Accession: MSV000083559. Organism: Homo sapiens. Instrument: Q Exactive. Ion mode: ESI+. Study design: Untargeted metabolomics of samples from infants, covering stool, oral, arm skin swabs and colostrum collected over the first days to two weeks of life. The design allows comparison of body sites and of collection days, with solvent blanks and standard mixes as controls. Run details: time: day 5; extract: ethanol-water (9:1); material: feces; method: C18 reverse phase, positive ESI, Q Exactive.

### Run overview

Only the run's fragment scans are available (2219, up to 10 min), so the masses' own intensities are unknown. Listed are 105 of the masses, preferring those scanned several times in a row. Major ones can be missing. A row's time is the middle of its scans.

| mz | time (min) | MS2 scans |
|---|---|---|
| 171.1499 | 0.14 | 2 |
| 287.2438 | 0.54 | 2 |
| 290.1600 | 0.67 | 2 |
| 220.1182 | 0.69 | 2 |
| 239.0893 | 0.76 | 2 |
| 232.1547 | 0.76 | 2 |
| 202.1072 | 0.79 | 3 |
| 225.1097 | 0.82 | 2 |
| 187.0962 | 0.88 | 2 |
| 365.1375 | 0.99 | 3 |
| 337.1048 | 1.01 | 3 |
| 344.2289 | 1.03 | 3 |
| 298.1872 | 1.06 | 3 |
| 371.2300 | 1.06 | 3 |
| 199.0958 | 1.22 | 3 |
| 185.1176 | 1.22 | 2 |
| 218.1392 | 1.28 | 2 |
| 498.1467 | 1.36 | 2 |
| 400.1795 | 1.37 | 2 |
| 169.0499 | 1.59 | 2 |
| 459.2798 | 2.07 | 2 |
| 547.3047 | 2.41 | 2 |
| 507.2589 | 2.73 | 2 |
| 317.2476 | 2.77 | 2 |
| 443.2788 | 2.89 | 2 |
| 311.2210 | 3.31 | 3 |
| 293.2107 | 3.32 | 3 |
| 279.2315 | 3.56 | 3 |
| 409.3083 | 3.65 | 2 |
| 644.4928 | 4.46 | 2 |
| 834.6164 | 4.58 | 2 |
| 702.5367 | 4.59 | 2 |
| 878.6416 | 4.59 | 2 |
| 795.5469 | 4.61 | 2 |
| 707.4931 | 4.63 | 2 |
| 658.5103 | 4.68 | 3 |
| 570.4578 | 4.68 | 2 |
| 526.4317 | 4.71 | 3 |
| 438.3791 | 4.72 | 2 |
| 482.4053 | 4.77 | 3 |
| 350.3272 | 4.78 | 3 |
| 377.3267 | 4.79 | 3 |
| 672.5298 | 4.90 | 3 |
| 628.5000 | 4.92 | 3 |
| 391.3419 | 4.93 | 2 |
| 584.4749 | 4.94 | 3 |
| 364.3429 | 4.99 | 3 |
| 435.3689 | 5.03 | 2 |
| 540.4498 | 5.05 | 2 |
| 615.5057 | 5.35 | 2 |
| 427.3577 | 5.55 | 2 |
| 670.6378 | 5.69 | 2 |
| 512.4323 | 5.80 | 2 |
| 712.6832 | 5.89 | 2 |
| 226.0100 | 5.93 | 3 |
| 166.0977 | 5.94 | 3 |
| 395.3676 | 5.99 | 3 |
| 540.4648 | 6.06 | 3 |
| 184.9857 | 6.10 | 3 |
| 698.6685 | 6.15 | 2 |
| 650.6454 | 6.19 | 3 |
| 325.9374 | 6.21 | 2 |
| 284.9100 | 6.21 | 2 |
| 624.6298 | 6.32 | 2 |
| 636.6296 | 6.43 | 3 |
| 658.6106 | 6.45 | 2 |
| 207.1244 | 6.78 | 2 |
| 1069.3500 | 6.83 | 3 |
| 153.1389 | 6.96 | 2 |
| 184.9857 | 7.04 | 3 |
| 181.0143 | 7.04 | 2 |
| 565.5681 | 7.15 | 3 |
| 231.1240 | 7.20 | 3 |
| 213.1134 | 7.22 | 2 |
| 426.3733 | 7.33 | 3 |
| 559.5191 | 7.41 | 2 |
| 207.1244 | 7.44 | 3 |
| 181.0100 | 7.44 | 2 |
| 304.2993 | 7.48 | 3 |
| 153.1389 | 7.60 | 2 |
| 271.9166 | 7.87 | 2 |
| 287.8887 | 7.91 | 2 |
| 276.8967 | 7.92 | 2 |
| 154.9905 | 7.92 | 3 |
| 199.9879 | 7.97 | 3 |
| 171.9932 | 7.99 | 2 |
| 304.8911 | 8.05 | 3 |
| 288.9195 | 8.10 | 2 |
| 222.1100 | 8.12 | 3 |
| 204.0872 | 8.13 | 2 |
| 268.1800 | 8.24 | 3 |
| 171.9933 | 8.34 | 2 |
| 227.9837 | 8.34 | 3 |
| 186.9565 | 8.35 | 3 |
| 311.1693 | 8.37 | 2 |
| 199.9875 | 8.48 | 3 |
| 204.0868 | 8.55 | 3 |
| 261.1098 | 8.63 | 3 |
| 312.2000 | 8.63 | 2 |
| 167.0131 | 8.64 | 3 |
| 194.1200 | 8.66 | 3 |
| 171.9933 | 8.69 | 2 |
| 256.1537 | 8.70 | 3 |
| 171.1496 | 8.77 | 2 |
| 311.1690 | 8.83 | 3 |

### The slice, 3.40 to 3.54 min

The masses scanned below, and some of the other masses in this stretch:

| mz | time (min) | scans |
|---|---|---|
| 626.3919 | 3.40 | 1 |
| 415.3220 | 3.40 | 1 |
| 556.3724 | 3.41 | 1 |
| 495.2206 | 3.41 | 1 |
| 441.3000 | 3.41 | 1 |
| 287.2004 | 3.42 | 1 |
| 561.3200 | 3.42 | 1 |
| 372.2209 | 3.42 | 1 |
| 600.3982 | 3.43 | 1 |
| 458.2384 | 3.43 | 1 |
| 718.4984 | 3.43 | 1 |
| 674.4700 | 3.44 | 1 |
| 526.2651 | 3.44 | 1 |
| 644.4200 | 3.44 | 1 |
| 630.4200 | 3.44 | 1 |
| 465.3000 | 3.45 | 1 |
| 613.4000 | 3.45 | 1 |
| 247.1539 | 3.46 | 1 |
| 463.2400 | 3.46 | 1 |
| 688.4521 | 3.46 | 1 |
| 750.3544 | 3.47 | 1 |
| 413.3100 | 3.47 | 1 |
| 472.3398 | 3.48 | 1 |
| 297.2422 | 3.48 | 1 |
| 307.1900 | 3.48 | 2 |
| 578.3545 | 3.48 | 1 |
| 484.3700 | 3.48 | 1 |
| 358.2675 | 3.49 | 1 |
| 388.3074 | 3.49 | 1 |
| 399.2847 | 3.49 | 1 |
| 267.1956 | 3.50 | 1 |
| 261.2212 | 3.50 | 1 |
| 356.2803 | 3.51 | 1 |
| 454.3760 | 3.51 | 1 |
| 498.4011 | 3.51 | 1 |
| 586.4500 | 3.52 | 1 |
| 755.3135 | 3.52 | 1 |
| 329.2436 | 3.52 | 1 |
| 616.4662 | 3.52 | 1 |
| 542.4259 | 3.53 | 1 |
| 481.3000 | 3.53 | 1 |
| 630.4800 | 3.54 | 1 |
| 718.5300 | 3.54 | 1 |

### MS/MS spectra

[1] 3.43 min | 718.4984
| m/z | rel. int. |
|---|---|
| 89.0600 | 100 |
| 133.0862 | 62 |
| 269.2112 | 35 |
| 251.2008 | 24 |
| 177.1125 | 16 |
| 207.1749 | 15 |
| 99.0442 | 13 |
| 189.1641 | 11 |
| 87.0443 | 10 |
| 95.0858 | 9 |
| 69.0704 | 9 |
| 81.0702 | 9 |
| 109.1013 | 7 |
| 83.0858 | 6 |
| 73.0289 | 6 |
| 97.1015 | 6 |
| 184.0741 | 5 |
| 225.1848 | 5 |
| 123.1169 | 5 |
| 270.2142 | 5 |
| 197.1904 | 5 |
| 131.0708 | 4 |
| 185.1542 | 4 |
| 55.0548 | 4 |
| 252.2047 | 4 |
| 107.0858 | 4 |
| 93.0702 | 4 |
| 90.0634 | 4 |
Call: Small ions: 123.1169 C9H15+, 109.1013 C8H13+, 97.1015 C7H13+, 95.0858 C7H11+, 89.0600 C4H9O2+, 87.0443 C4H7O2+, 83.0858 C6H11+, 81.0702 C6H9+, 73.0289 C3H5O2+, 69.0704 C5H9+. Possible markers: 89.0600 (polyethylene glycol unit). Ranked ion formulas (unconfirmed): C38H73NO9P+ 0.13.

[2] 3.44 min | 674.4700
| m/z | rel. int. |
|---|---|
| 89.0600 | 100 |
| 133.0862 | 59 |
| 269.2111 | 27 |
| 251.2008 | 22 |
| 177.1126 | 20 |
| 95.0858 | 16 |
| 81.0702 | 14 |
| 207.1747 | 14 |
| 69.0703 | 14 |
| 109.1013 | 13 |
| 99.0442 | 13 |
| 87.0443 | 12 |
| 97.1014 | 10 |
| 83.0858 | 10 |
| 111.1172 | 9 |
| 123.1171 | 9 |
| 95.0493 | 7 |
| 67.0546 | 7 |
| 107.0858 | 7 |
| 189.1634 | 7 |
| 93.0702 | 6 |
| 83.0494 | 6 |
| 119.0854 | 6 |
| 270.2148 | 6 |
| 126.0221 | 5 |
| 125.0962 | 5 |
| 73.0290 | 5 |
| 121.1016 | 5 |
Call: Ion C32H68NO13+, likely [M+NH4]+ of C32H64O13; structure open.
Peak formulas, by exact mass: 67.0546: C5H7+ | 69.0703: C5H9+ | 73.0290: C3H5O2+ | 81.0702: C6H9+ | 83.0494: C5H7O+ | 83.0858: C6H11+ | 87.0443: C4H7O2+ | 89.0600: C4H9O2+ | 93.0702: C7H9+ | 95.0493: C6H7O+ | 95.0858: C7H11+ | 97.1014: C7H13+ | 99.0442: C5H7O2+ | 107.0858: C8H11+ | 109.1013: C8H13+ | 111.1172: C8H15+ | 119.0854: C9H11+ | 121.1016: C9H13+ | 123.1171: C9H15+ | 125.0962: C8H13O+ | 133.0862: C6H13O3+ | 177.1126: C8H17O4+ | 189.1634: C14H21+ | 207.1747: C14H23O+ | 251.2008: C16H27O2+ | 269.2111: C16H29O3+

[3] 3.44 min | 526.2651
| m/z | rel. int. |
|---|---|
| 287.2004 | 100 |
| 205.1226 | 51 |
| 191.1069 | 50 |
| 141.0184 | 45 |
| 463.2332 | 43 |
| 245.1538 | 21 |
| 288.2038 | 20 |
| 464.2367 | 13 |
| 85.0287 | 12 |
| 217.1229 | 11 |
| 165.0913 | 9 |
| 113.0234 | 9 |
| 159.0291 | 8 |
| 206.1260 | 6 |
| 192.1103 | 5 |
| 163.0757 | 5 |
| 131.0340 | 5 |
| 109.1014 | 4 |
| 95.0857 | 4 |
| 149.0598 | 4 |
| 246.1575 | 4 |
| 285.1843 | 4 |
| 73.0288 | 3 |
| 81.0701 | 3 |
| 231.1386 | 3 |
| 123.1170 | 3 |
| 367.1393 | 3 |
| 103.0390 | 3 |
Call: Ion C26H40NO10+, likely [M+NH4]+ of C26H36O10; structure open. Likely class: Prenol lipids.
Peak formulas, by exact mass: 85.0287: C4H5O2+ | 95.0857: C7H11+ | 109.1014: C8H13+ | 113.0234: C5H5O3+ | 131.0340: C5H7O4+ | 141.0184: C6H5O4+ | 159.0291: C6H7O5+ | 163.0757: C10H11O2+ | 165.0913: C10H13O2+ | 191.1069: C12H15O2+ | 205.1226: C13H17O2+ | 217.1229: C14H17O2+ | 245.1538: C16H21O2+ | 287.2004: C19H27O2+ | 463.2332: C25H35O8+ loss of CH5NO2

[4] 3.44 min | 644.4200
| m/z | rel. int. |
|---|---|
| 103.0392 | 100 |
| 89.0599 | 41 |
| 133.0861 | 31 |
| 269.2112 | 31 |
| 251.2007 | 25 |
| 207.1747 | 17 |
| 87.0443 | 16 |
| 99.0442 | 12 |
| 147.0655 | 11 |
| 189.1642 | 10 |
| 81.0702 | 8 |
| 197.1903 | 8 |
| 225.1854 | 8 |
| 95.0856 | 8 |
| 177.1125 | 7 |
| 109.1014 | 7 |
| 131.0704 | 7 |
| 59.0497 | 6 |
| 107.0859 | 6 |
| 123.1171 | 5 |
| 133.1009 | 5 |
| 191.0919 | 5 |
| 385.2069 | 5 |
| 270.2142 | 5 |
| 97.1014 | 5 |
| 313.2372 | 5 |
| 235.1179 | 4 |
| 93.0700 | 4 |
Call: Ion formula probably C30H62NO13+.
Peak formulas, by exact mass: 59.0497: C3H7O+ | 81.0702: C6H9+ | 87.0443: C4H7O2+ | 89.0599: C4H9O2+ | 93.0700: C7H9+ | 95.0856: C7H11+ | 97.1014: C7H13+ | 99.0442: C5H7O2+ | 103.0392: C4H7O3+ | 107.0859: C8H11+ | 109.1014: C8H13+ | 123.1171: C9H15+ | 131.0704: C6H11O3+ | 133.0861: C6H13O3+ | 133.1009: C10H13+ | 147.0655: C6H11O4+ | 177.1125: C8H17O4+ | 189.1642: C14H21+ | 191.0919: C8H15O5+ | 197.1903: C13H25O+ | 207.1747: C14H23O+ | 225.1854: C14H25O2+ | 235.1179: C10H19O6+ | 251.2007: C16H27O2+ | 269.2112: C16H29O3+ | 313.2372: C18H33O4+ | 385.2069: C16H33O10+

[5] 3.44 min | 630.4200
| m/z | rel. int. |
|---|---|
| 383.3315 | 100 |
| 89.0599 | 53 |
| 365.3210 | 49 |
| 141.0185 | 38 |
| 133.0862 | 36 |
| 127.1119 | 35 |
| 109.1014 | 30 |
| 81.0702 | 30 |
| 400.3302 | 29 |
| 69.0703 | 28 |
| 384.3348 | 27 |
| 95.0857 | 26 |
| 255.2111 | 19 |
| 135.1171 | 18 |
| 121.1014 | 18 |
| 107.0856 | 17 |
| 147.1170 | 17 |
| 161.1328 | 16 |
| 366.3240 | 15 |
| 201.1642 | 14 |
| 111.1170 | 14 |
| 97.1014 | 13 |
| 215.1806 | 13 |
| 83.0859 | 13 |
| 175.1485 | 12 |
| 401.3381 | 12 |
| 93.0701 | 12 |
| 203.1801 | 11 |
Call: Ion C33H60NO10+, likely [M+NH4]+ of C33H56O10; structure open.
Peak formulas, by exact mass: 69.0703: C5H9+ | 81.0702: C6H9+ | 83.0859: C6H11+ | 89.0599: C4H9O2+ | 93.0701: C7H9+ | 95.0857: C7H11+ | 97.1014: C7H13+ | 107.0856: C8H11+ | 109.1014: C8H13+ | 111.1170: C8H15+ | 121.1014: C9H13+ | 127.1119: C8H15O+ | 133.0862: C6H13O3+ | 135.1171: C10H15+ | 141.0185: C6H5O4+ | 147.1170: C11H15+ | 161.1328: C12H17+ | 175.1485: C13H19+ | 201.1642: C15H21+ | 203.1801: C15H23+ | 215.1806: C16H23+ | 255.2111: C19H27+

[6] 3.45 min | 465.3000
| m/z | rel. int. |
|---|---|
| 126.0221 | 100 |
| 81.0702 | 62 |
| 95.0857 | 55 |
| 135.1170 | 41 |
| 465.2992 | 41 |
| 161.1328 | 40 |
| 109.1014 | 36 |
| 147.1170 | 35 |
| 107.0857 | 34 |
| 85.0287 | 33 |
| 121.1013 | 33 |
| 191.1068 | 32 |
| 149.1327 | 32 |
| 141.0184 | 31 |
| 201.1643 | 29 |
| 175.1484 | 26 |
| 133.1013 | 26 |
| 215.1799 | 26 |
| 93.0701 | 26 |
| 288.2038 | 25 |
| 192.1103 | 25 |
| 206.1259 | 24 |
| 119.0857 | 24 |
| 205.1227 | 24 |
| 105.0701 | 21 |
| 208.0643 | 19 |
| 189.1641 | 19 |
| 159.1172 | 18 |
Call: Ion formula probably C28H42NaO4+. Another ion of the same compound would help confirm this.
Peak formulas, by exact mass: 81.0702: C6H9+ | 85.0287: C4H5O2+ | 93.0701: C7H9+ | 95.0857: C7H11+ | 105.0701: C8H9+ | 107.0857: C8H11+ | 109.1014: C8H13+ | 119.0857: C9H11+ | 121.1013: C9H13+ | 133.1013: C10H13+ | 135.1170: C10H15+ | 141.0184: C6H5O4+ | 147.1170: C11H15+ | 149.1327: C11H17+ | 159.1172: C12H15+ | 161.1328: C12H17+ | 175.1484: C13H19+ | 189.1641: C14H21+ | 191.1068: C12H15O2+ | 201.1643: C15H21+ | 205.1227: C13H17O2+ | 215.1799: C16H23+ | 465.2992: precursor

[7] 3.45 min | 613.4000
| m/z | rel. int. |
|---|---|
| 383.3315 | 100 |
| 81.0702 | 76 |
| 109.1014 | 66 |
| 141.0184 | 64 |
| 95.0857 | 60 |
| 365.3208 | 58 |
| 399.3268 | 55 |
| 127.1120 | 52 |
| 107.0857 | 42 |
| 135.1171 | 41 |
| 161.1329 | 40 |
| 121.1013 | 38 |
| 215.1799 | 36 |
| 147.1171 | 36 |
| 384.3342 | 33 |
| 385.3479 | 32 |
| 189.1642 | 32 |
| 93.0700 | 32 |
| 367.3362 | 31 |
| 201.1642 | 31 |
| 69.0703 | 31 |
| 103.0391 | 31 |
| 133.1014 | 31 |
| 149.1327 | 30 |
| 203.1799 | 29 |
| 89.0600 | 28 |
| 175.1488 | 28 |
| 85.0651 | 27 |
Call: Ion formula probably C33H57O10+.
Peak formulas, by exact mass: 69.0703: C5H9+ | 81.0702: C6H9+ | 85.0651: C5H9O+ | 89.0600: C4H9O2+ | 93.0700: C7H9+ | 95.0857: C7H11+ | 103.0391: C4H7O3+ | 107.0857: C8H11+ | 109.1014: C8H13+ | 121.1013: C9H13+ | 127.1120: C8H15O+ | 133.1014: C10H13+ | 135.1171: C10H15+ | 141.0184: C6H5O4+ | 147.1171: C11H15+ | 149.1327: C11H17+ | 161.1329: C12H17+ | 175.1488: C13H19+ | 189.1642: C14H21+ | 201.1642: C15H21+ | 203.1799: C15H23+ | 215.1799: C16H23+ | 367.3362: C27H43+ | 383.3315: C27H43O+ | 385.3479: C27H45O+ | 399.3268: C27H43O2+

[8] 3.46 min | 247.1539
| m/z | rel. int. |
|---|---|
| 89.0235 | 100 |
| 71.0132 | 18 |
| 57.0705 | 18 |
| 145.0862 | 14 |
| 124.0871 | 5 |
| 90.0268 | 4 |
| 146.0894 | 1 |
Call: Tentatively dibutyl (s)-malate, CCCCOC(=O)CC(O)C(=O)OCCCC (C12H22O5, [M+H]+). Likely class: Hydroxy acids and derivatives.
Peak formulas, by exact mass: 57.0705: C4H9+ loss of C8H14O5 | 71.0132: C3H3O2+ loss of C9H20O3 | 89.0235: C3H5O3+ loss of C9H18O2 | 145.0862: C7H13O3+ loss of C5H10O2
Ranked candidates for C12H22O5 [M+H]+: 67% dibutyl (s)-malate, CCCCOC(=O)CC(O)C(=O)OCCCC | 33% other

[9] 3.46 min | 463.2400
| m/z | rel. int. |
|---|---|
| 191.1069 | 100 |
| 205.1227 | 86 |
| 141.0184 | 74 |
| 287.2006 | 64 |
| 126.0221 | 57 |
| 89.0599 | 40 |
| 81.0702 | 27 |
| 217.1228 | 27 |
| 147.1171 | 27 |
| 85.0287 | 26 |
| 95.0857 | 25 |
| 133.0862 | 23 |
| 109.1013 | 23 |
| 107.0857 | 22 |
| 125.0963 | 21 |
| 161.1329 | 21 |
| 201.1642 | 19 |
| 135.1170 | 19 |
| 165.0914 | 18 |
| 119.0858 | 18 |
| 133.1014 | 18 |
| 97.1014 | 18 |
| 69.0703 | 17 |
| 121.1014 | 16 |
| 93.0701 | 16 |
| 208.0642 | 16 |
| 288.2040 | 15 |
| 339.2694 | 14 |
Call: Small ions: 161.1329 C12H17+, 147.1171 C11H15+, 135.1170 C10H15+, 133.1014 C10H13+, 121.1014 C9H13+, 119.0858 C9H11+, 109.1013 C8H13+, 107.0857 C8H11+, 97.1014 C7H13+, 95.0857 C7H11+, 93.0701 C7H9+, 89.0599 C4H9O2+, 85.0287 C4H5O2+, 81.0702 C6H9+, 69.0703 C5H9+. Possible markers: 89.0599 (polyethylene glycol unit).

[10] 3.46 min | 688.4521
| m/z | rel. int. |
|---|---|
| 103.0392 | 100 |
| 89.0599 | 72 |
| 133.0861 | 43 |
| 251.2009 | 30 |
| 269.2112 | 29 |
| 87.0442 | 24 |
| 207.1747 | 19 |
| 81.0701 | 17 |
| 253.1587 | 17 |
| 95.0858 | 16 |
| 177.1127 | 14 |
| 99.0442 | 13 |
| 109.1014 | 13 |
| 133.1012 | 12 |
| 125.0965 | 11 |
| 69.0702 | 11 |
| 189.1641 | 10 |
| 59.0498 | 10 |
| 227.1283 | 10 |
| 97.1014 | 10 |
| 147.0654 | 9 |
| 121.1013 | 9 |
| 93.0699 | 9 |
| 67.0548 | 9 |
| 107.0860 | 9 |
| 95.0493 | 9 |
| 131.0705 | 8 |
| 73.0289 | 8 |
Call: Small ions: 133.1012 C10H13+, 125.0965 C8H13O+, 121.1013 C9H13+, 109.1014 C8H13+, 107.0860 C8H11+, 103.0392 C4H7O3+, 97.1014 C7H13+, 95.0858 C7H11+, 93.0699 C7H9+, 89.0599 C4H9O2+, 87.0442 C4H7O2+, 81.0701 C6H9+, 73.0289 C3H5O2+, 69.0702 C5H9+, 67.0548 C5H7+, 59.0498 C3H7O+. Possible markers: 89.0599 (polyethylene glycol unit).

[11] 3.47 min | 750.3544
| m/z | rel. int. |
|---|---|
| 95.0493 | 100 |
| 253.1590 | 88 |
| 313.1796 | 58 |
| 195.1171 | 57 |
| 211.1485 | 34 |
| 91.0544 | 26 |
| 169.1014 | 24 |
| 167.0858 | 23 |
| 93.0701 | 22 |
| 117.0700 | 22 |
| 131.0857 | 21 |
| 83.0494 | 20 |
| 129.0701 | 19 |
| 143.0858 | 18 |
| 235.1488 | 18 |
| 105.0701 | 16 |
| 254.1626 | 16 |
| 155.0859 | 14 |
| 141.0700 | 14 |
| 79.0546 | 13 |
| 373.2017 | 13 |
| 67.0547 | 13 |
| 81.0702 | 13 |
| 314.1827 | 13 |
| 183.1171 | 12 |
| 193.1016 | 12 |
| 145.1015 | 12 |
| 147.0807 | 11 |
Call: Ion C34H56NO17+, likely [M+NH4]+ of C34H52O17; structure open.
Peak formulas, by exact mass: 67.0547: C5H7+ | 79.0546: C6H7+ | 81.0702: C6H9+ | 83.0494: C5H7O+ | 91.0544: C7H7+ | 93.0701: C7H9+ | 95.0493: C6H7O+ | 105.0701: C8H9+ | 117.0700: C9H9+ | 129.0701: C10H9+ | 131.0857: C10H11+ | 141.0700: C11H9+ | 143.0858: C11H11+ | 145.1015: C11H13+ | 147.0807: C10H11O+ | 155.0859: C12H11+ | 167.0858: C13H11+ | 169.1014: C13H13+ | 183.1171: C14H15+ | 193.1016: C15H13+ | 195.1171: C15H15+ | 211.1485: C16H19+ | 235.1488: C18H19+ | 253.1590: C18H21O+ | 313.1796: C20H25O3+ | 373.2017: C22H29O5+

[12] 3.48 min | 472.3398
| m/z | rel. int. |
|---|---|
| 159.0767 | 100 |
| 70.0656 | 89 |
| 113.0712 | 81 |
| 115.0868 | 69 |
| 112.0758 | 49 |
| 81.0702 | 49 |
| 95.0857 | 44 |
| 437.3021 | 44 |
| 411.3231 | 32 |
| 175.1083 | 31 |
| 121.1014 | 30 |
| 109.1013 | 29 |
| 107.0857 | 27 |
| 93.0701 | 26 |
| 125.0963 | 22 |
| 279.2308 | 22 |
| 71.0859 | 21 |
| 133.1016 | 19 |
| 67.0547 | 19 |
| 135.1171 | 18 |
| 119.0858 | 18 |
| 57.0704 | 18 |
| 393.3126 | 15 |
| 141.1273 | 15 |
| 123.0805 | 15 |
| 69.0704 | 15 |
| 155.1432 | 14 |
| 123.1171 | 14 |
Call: Mass differences fit H2O + NH3 to 437.3021. Small ions: 159.0767 C6H11N2O3+, 135.1171 C10H15+, 133.1016 C10H13+, 123.1171 C9H15+, 121.1014 C9H13+, 119.0858 C9H11+, 115.0868 C5H11N2O+, 113.0712 C5H9N2O+, 109.1013 C8H13+, 107.0857 C8H11+, 95.0857 C7H11+, 93.0701 C7H9+, 81.0702 C6H9+, 71.0859 C5H11+, 70.0656 C4H8N+, 69.0704 C5H9+, 67.0547 C5H7+, 57.0704 C4H9+. Possible markers: 70.0656 (proline immonium).

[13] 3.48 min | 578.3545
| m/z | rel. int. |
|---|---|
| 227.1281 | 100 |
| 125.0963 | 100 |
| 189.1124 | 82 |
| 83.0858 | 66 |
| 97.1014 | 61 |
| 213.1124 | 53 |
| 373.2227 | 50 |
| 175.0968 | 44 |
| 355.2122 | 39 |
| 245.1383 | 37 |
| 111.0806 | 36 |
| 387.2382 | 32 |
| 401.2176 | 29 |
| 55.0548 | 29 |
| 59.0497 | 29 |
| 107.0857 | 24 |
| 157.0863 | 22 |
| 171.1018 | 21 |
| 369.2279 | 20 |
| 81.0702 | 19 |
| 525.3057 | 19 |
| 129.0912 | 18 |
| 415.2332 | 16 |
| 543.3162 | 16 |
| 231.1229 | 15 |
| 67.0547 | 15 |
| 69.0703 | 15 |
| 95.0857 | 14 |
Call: Ion formula probably C28H52NO11+.
Peak formulas, by exact mass: 55.0548: C4H7+ | 59.0497: C3H7O+ | 67.0547: C5H7+ | 69.0703: C5H9+ | 81.0702: C6H9+ | 83.0858: C6H11+ | 95.0857: C7H11+ | 97.1014: C7H13+ | 107.0857: C8H11+ | 111.0806: C7H11O+ | 125.0963: C8H13O+ | 129.0912: C7H13O2+ | 157.0863: C8H13O3+ | 171.1018: C9H15O3+ | 175.0968: C8H15O4+ | 189.1124: C9H17O4+ | 213.1124: C11H17O4+ | 227.1281: C12H19O4+ | 231.1229: C11H19O5+ | 245.1383: C12H21O5+ | 355.2122: C19H31O6+ | 369.2279: C20H33O6+ | 373.2227: C19H33O7+ | 387.2382: C20H35O7+ loss of C8H17NO4 | 401.2176: C20H33O8+ loss of C8H19NO3 | 415.2332: C21H35O8+ loss of C7H17NO3 | 525.3057: C28H45O9+ loss of 2 H2O + NH3 | 543.3162: C28H47O10+ loss of H2O + NH3

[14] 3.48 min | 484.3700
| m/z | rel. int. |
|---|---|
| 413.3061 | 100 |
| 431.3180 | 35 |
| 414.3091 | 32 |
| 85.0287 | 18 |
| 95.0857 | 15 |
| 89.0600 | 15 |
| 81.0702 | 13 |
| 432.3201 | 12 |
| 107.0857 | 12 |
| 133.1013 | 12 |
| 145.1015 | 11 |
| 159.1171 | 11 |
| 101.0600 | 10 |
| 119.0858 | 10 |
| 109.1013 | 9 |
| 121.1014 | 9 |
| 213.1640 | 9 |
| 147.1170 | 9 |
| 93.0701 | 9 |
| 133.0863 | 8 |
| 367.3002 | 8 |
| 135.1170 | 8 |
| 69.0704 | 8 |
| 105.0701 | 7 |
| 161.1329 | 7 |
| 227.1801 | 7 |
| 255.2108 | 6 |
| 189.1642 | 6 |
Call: Small ions: 161.1329 C12H17+, 159.1171 C12H15+, 147.1170 C11H15+, 145.1015 C11H13+, 135.1170 C10H15+, 133.1013 C10H13+, 121.1014 C9H13+, 119.0858 C9H11+, 109.1013 C8H13+, 107.0857 C8H11+, 105.0701 C8H9+, 95.0857 C7H11+, 93.0701 C7H9+, 89.0600 C4H9O2+, 85.0287 C4H5O2+, 81.0702 C6H9+, 69.0704 C5H9+.

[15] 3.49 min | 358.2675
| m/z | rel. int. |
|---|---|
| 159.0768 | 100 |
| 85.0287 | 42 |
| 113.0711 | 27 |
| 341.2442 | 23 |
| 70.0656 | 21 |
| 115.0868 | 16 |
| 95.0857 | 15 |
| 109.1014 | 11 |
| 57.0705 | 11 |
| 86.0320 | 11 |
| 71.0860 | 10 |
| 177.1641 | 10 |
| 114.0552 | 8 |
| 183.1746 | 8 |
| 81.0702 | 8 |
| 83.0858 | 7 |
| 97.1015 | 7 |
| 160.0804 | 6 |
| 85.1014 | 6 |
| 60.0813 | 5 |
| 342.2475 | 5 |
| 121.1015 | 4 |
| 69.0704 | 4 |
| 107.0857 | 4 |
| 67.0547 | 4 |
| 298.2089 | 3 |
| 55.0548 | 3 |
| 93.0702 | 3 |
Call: [M+H]+ of C18H35N3O4; a weak lead is Citrulline-C12:0, CCCCCCCCCCCC(=O)NC(CCCNC(N)=O)C(=O)O or something close to it. The candidate was generated in silico. Likely class: Carboxylic acids and derivatives.
Peak formulas, by exact mass: 57.0705: C4H9+ | 60.0813: C3H10N+ | 69.0704: C5H9+ | 70.0656: C4H8N+ | 71.0860: C5H11+ | 81.0702: C6H9+ | 83.0858: C6H11+ | 85.0287: C4H5O2+ | 85.1014: C6H13+ | 95.0857: C7H11+ | 97.1015: C7H13+ | 107.0857: C8H11+ | 109.1014: C8H13+ | 113.0711: C5H9N2O+ | 114.0552: C5H8NO2+ | 115.0868: C5H11N2O+ | 121.1015: C9H13+ | 159.0768: C6H11N2O3+ loss of C12H25NO | 177.1641: C13H21+ loss of C5H15N3O4 | 183.1746: C12H23O+ loss of C6H13N3O3 | 341.2442: C18H33N2O4+ loss of NH3

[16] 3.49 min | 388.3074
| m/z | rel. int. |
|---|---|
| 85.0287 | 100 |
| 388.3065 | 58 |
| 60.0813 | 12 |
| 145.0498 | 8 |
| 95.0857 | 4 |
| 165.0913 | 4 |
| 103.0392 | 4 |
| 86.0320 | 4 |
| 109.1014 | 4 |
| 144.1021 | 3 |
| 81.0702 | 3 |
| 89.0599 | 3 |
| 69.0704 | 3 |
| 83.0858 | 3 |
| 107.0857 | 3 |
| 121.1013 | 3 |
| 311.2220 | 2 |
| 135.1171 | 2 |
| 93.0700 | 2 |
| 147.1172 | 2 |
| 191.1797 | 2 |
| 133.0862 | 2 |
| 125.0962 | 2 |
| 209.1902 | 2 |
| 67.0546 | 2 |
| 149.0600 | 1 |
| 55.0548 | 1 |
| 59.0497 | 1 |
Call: Fragments are those of a acylcarnitine. Mass fits CAR 14:0;O, C21H41NO5, as [M+H]+.
Peak formulas, by exact mass: 60.0813: C3H10N+ | 85.0287: C4H5O2+ | 95.0857: C7H11+ | 145.0498: C6H9O4+ | 165.0913: C10H13O2+ | 388.3065: precursor

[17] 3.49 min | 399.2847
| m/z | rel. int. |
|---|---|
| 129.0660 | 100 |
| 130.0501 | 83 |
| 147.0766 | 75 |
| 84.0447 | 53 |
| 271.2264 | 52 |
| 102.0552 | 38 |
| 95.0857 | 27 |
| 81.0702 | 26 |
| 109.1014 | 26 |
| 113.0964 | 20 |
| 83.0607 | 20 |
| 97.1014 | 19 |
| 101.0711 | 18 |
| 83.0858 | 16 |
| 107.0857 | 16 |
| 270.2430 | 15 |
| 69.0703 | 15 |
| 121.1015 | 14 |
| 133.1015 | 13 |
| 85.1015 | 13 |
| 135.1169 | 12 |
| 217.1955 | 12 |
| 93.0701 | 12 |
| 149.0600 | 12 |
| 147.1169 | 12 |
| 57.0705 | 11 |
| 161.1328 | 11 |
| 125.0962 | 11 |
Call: Ion C21H39N2O5+, likely [M+H]+ of C21H38N2O5; structure open. Likely class: Carboxylic acids and derivatives.
Peak formulas, by exact mass: 57.0705: C4H9+ | 69.0703: C5H9+ | 81.0702: C6H9+ | 83.0607: C4H7N2+ | 83.0858: C6H11+ | 84.0447: C4H6NO+ | 85.1015: C6H13+ | 93.0701: C7H9+ | 95.0857: C7H11+ | 97.1014: C7H13+ | 101.0711: C4H9N2O+ | 102.0552: C4H8NO2+ | 107.0857: C8H11+ | 109.1014: C8H13+ | 113.0964: C7H13O+ | 121.1015: C9H13+ | 125.0962: C8H13O+ | 129.0660: C5H9N2O2+ | 130.0501: C5H8NO3+ | 133.1015: C10H13+ | 135.1169: C10H15+ | 147.0766: C5H11N2O3+ | 147.1169: C11H15+ | 149.0600: C9H9O2+ | 161.1328: C12H17+ | 217.1955: C16H25+ loss of C5H14N2O5 | 270.2430: C16H32NO2+ loss of C5H7NO3 | 271.2264: C16H31O3+ loss of C5H8N2O2
Ranked candidates for C21H38N2O5 [M+H]+: 4% CCCCCCCC(=O)CCCCCCCC(=O)NC(CCC(N)=O)C(=O)O (in silico) | 3% CCCCCCCCC(=O)CCCCCCC(=O)NC(CCC(N)=O)C(=O)O (in silico) | 3% CCCCCC(=O)CCCCCCCCCC(=O)NC(CCC(N)=O)C(=O)O (in silico) | 90% other

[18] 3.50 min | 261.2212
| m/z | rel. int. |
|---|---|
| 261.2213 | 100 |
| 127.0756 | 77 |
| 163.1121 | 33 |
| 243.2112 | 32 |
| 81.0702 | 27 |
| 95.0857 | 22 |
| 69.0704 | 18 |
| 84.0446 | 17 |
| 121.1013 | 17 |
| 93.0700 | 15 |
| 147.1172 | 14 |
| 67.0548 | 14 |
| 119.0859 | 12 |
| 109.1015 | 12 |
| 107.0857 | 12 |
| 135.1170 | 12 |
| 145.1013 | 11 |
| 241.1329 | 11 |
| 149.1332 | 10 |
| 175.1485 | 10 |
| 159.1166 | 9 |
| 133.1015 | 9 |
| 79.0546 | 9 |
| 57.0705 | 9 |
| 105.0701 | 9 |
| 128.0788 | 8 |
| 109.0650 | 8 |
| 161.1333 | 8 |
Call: The ion is C18H29O+.
Peak formulas, by exact mass: 57.0705: C4H9+ | 67.0548: C5H7+ loss of C13H22O | 69.0704: C5H9+ loss of C13H20O | 79.0546: C6H7+ loss of C12H22O | 81.0702: C6H9+ loss of C12H20O | 93.0700: C7H9+ loss of C11H20O | 95.0857: C7H11+ loss of C11H18O | 105.0701: C8H9+ loss of C10H20O | 107.0857: C8H11+ loss of C10H18O | 109.0650: C7H9O+ loss of C11H20 | 109.1015: C8H13+ loss of C10H16O | 119.0859: C9H11+ loss of C9H18O | 121.1013: C9H13+ loss of C9H16O | 133.1015: C10H13+ loss of C8H16O | 135.1170: C10H15+ loss of C8H14O | 145.1013: C11H13+ loss of C7H16O | 147.1172: C11H15+ loss of C7H14O | 149.1332: C11H17+ loss of C7H12O | 159.1166: C12H15+ loss of C6H14O | 161.1333: C12H17+ loss of C6H12O | 163.1121: C11H15O+ loss of C7H14 | 175.1485: C13H19+ loss of C5H10O | 243.2112: C18H27+ loss of H2O | 261.2213: precursor

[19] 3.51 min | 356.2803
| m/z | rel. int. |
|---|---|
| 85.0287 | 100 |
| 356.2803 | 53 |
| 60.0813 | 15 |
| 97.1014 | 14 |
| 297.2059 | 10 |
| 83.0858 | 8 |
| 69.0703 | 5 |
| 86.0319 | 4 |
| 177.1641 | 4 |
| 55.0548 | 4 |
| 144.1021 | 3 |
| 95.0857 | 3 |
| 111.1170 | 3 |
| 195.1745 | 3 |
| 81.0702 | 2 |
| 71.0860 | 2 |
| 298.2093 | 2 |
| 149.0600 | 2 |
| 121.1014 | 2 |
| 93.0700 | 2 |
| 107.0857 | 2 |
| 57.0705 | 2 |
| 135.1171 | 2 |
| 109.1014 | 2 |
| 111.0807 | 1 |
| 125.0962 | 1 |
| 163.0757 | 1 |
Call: CAR 13:1, C20H37NO4, [M+H]+; acylcarnitine by its class-specific fragments. The chain is known only by its carbons and double bonds.
Peak formulas, by exact mass: 60.0813: C3H10N+ | 69.0703: C5H9+ | 83.0858: C6H11+ | 85.0287: C4H5O2+ | 97.1014: C7H13+ | 297.2059: C17H29O4+ loss of C3H9N | 356.2803: precursor

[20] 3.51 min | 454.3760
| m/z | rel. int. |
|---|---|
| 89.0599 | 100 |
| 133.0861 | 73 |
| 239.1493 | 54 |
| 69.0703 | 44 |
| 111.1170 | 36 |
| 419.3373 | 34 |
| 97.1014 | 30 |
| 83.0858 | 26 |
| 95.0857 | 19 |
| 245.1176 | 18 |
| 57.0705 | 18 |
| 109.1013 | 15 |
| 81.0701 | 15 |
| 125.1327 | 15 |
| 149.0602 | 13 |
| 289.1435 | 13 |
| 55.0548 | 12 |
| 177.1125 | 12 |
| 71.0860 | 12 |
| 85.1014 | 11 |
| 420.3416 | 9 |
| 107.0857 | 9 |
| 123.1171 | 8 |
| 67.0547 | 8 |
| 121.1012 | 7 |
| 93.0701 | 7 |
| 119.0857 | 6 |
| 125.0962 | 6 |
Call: Ion C23H52NO7+, likely [M+NH4]+ of C23H48O7; structure open.
Peak formulas, by exact mass: 55.0548: C4H7+ | 57.0705: C4H9+ | 67.0547: C5H7+ | 69.0703: C5H9+ | 71.0860: C5H11+ | 81.0701: C6H9+ | 83.0858: C6H11+ | 85.1014: C6H13+ | 89.0599: C4H9O2+ | 93.0701: C7H9+ | 95.0857: C7H11+ | 97.1014: C7H13+ | 107.0857: C8H11+ | 109.1013: C8H13+ | 111.1170: C8H15+ | 119.0857: C9H11+ | 121.1012: C9H13+ | 123.1171: C9H15+ | 125.0962: C8H13O+ | 125.1327: C9H17+ | 133.0861: C6H13O3+ | 149.0602: C9H9O2+ | 177.1125: C8H17O4+ | 239.1493: C10H23O6+ | 419.3373: C23H47O6+ loss of H2O + NH3

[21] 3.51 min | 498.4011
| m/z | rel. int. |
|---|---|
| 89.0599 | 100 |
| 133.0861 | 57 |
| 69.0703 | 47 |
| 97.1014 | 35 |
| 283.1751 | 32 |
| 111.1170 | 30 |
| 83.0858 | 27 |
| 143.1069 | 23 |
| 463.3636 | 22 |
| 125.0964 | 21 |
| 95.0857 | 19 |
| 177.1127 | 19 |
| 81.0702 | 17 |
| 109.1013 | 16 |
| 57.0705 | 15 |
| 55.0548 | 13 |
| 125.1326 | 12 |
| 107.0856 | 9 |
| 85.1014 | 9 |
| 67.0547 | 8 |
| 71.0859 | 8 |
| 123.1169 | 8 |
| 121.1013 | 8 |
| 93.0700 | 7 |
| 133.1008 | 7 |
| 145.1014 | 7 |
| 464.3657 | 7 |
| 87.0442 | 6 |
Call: Ion C25H56NO8+, likely [M+NH4]+ of C25H52O8; structure open.
Peak formulas, by exact mass: 55.0548: C4H7+ | 57.0705: C4H9+ | 67.0547: C5H7+ | 69.0703: C5H9+ | 71.0859: C5H11+ | 81.0702: C6H9+ | 83.0858: C6H11+ | 85.1014: C6H13+ | 87.0442: C4H7O2+ | 89.0599: C4H9O2+ | 93.0700: C7H9+ | 95.0857: C7H11+ | 97.1014: C7H13+ | 107.0856: C8H11+ | 109.1013: C8H13+ | 111.1170: C8H15+ | 121.1013: C9H13+ | 123.1169: C9H15+ | 125.0964: C8H13O+ | 125.1326: C9H17+ | 133.0861: C6H13O3+ | 133.1008: C10H13+ | 143.1069: C8H15O2+ | 145.1014: C11H13+ | 177.1127: C8H17O4+ | 283.1751: C12H27O7+ | 463.3636: C25H51O7+ loss of H2O + NH3
Ranked candidates for C25H52O8 [M+NH4]+: 10% CCCCCCCCCCCC(O)COCCOCCOCCOCCOCCOCCO (in silico) | 4% CCCCCCCCCCCOCCOCCOCCOCCOCCOCCOCCO | 86% other

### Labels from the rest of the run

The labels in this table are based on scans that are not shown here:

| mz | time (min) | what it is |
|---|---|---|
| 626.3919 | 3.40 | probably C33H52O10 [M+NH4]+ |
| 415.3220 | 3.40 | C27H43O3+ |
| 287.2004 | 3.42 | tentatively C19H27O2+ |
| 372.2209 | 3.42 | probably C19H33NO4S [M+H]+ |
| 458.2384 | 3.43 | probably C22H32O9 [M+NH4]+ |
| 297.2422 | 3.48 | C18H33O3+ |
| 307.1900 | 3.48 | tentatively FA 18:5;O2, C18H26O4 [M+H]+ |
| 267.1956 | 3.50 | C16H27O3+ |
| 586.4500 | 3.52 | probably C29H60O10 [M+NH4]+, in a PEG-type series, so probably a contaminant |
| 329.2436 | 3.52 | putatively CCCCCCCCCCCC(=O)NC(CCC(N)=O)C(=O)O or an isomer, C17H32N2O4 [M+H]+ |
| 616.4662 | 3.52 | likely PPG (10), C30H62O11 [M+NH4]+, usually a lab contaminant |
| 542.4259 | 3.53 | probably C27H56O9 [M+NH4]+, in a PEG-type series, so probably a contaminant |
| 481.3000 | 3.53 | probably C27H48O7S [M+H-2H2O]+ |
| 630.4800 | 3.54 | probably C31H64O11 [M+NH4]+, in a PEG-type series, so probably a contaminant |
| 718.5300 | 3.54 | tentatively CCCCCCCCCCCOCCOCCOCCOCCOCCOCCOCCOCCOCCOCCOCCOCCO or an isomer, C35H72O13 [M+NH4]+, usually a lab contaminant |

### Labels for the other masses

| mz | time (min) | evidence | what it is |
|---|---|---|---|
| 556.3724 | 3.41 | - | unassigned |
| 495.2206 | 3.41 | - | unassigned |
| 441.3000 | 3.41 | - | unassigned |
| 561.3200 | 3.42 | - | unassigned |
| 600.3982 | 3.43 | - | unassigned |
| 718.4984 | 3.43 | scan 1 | unassigned |
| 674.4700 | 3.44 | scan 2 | probably C32H64O13 [M+NH4]+ |
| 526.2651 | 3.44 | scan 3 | probably C26H36O10 [M+NH4]+ |
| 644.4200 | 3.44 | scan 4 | tentatively C30H62NO13+ |
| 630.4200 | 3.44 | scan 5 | probably C33H56O10 [M+NH4]+ |
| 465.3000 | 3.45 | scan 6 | tentatively C28H42NaO4+ |
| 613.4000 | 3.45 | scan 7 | tentatively C33H57O10+ |
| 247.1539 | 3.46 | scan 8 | tentatively dibutyl (s)-malate, C12H22O5 [M+H]+, usually a lab contaminant |
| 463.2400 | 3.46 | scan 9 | unassigned |
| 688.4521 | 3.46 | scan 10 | unassigned |
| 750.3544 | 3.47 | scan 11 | probably C34H52O17 [M+NH4]+ |
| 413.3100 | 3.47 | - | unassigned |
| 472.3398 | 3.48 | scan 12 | unassigned |
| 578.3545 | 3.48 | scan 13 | tentatively C28H52NO11+ |
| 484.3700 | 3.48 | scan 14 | unassigned |
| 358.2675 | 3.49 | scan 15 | tentatively Citrulline-C12:0 or an isomer, C18H35N3O4 [M+H]+ |
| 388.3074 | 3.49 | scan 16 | CAR 14:0;O, C21H41NO5 [M+H]+ |
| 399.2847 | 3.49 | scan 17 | probably C21H38N2O5 [M+H]+ |
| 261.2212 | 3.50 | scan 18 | C18H29O+ |
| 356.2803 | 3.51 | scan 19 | CAR 13:1, C20H37NO4 [M+H]+ |
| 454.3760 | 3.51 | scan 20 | probably C23H48O7 [M+NH4]+, in a PEG-type series, so probably a contaminant |
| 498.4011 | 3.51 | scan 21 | probably C25H52O8 [M+NH4]+, in a PEG-type series, so probably a contaminant |
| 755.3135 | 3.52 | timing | probably [M+Na]+ of the molecule that gives 750.3544 (C34H52O17) |

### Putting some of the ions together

- At 3.47 min, 2 masses probably come from one molecule, C34H52O17: 750.3544 [M+NH4]+ and 755.3135 [M+Na]+.